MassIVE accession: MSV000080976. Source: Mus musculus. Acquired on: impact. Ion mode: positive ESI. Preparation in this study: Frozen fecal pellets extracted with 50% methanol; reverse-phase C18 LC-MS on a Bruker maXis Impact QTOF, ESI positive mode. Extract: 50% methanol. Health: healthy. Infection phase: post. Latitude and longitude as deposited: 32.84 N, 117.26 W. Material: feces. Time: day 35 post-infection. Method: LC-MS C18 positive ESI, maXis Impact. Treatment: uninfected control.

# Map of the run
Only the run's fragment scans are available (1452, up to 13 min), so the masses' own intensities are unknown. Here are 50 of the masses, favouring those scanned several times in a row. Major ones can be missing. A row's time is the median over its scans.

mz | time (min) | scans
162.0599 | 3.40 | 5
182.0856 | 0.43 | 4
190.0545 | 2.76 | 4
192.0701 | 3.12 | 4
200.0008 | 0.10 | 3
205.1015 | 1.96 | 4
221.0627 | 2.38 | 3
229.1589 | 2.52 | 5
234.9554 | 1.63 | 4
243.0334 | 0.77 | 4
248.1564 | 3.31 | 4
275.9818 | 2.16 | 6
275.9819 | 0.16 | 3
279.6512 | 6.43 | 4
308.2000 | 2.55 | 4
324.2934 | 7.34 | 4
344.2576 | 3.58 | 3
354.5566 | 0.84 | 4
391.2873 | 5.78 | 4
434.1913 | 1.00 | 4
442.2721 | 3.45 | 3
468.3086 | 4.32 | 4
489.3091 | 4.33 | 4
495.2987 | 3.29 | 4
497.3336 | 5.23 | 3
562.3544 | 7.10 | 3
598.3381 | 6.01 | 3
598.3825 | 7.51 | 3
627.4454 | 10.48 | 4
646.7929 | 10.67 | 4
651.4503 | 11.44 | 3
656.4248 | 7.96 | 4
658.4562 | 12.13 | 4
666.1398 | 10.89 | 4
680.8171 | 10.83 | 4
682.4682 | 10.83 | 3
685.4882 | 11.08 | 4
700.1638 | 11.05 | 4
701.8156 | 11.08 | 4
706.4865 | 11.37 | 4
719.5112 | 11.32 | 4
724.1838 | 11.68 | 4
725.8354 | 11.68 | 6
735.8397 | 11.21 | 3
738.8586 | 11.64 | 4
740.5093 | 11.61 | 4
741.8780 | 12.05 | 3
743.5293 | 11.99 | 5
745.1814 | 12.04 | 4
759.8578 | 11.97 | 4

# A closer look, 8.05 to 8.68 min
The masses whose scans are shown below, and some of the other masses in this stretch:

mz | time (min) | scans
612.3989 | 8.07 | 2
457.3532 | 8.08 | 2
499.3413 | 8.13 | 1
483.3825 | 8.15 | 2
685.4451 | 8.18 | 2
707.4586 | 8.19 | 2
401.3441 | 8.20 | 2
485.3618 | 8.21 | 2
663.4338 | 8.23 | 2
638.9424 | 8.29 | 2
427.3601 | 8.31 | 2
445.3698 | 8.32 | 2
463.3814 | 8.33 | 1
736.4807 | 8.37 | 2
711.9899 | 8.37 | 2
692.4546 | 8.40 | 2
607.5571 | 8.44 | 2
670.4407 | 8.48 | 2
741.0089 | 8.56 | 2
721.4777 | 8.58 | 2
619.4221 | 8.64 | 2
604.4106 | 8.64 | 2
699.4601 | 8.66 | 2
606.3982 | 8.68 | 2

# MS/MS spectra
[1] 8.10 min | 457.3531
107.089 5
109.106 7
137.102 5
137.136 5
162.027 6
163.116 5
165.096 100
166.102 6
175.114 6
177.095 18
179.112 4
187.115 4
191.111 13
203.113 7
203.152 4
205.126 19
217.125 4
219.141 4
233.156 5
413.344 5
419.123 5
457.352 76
Best ion formula, uncertain: C26H49O6+. A better scan would help confirm this. Some main peaks are unassigned, so the spectrum may be mixed.

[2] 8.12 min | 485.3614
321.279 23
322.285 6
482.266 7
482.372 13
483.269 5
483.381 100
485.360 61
The ion is C29H50NaO4+. Another ion of the same compound would help confirm this.

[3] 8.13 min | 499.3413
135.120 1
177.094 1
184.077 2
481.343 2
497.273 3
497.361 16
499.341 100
Best ion formula, uncertain: C29H48NaO5+. A better scan would help confirm this.

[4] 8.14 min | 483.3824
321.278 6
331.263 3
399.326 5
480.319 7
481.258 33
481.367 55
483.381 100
Best ion formula, uncertain: C30H52NaO3+. A better scan would help confirm this.

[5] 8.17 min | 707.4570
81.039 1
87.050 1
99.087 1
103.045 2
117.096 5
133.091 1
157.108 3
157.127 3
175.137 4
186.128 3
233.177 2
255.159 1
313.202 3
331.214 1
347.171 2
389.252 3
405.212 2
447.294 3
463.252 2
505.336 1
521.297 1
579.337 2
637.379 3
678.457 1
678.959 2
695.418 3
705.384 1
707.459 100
Best ion formula, uncertain: C34H68NaO13+. A better scan would help confirm this.

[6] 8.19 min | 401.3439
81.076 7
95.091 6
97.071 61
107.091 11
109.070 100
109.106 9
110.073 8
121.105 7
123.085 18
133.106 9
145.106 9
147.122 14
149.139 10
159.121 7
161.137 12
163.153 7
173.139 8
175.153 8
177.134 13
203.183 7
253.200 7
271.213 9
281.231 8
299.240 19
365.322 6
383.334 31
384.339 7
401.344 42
C27H45O2+; most likely C27H44O2 as [M+H]+. No structure assigned. Some main peaks are unassigned, so the spectrum may be mixed.

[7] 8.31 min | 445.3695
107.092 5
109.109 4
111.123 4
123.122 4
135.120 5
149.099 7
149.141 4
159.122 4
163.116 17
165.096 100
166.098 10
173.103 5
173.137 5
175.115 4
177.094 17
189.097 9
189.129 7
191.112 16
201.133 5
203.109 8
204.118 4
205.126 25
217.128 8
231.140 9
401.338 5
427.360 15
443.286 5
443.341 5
The ion is C29H49O3+. A better scan would help confirm this. Some main peaks are unassigned, so the spectrum may be mixed.

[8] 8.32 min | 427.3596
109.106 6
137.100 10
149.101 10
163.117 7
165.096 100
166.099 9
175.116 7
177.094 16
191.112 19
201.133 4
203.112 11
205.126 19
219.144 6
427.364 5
The ion is C29H47O2+. A better scan would help confirm this. Some main peaks are unassigned, so the spectrum may be mixed.

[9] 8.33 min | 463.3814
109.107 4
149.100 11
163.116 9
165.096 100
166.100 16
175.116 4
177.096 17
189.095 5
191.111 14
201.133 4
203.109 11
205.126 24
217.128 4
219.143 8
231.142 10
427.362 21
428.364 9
Best ion formula, uncertain: C29H51O4+. Another ion of the same compound would help confirm this. Some main peaks are unassigned, so the spectrum may be mixed.

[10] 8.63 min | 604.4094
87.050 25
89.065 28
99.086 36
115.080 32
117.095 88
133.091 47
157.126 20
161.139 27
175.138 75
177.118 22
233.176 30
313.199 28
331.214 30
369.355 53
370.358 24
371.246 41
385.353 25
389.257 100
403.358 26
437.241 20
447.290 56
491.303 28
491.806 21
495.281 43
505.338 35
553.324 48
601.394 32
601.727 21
Best ion formula, uncertain: C28H62NO10S+. The call may need more than this one scan.

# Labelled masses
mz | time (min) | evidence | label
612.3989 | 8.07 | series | likely a PEG-type polymer or detergent, in a series with steps of C2H4O
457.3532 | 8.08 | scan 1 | tentatively C26H49O6+ (the spectrum may be mixed)
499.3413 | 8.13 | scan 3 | tentatively C29H48NaO5+
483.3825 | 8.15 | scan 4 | tentatively C30H52NaO3+
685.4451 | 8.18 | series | likely a PEG-type polymer or detergent, in a series with steps of C2H4O
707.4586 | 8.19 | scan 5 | tentatively C34H68NaO13+, in a PEG-type series, so probably a contaminant
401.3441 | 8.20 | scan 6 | probably C27H44O2 [M+H]+ (the spectrum may be mixed)
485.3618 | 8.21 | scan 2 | probably C29H50NaO4+
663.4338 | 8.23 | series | likely a PEG-type polymer or detergent, in a series with steps of C2H4O
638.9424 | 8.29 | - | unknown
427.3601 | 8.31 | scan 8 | probably C29H47O2+ (the spectrum may be mixed)
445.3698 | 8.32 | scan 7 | probably C29H49O3+ (the spectrum may be mixed)
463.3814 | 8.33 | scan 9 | tentatively C29H51O4+ (the spectrum may be mixed)
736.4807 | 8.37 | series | likely a PEG-type polymer or detergent, in a series with steps of C2H4O
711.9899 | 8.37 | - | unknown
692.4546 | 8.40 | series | likely a PEG-type polymer or detergent, in a series with steps of C2H4O
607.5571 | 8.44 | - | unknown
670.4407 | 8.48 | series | likely a PEG-type polymer or detergent, in a series with steps of C2H4O
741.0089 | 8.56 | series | likely a PEG-type polymer or detergent, in a series with steps of C2H4O
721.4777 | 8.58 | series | likely a PEG-type polymer or detergent, in a series with steps of C2H4O
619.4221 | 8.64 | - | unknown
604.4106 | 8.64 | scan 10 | tentatively C28H62NO10S+
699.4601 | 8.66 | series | likely a PEG-type polymer or detergent, in a series with steps of C2H4O
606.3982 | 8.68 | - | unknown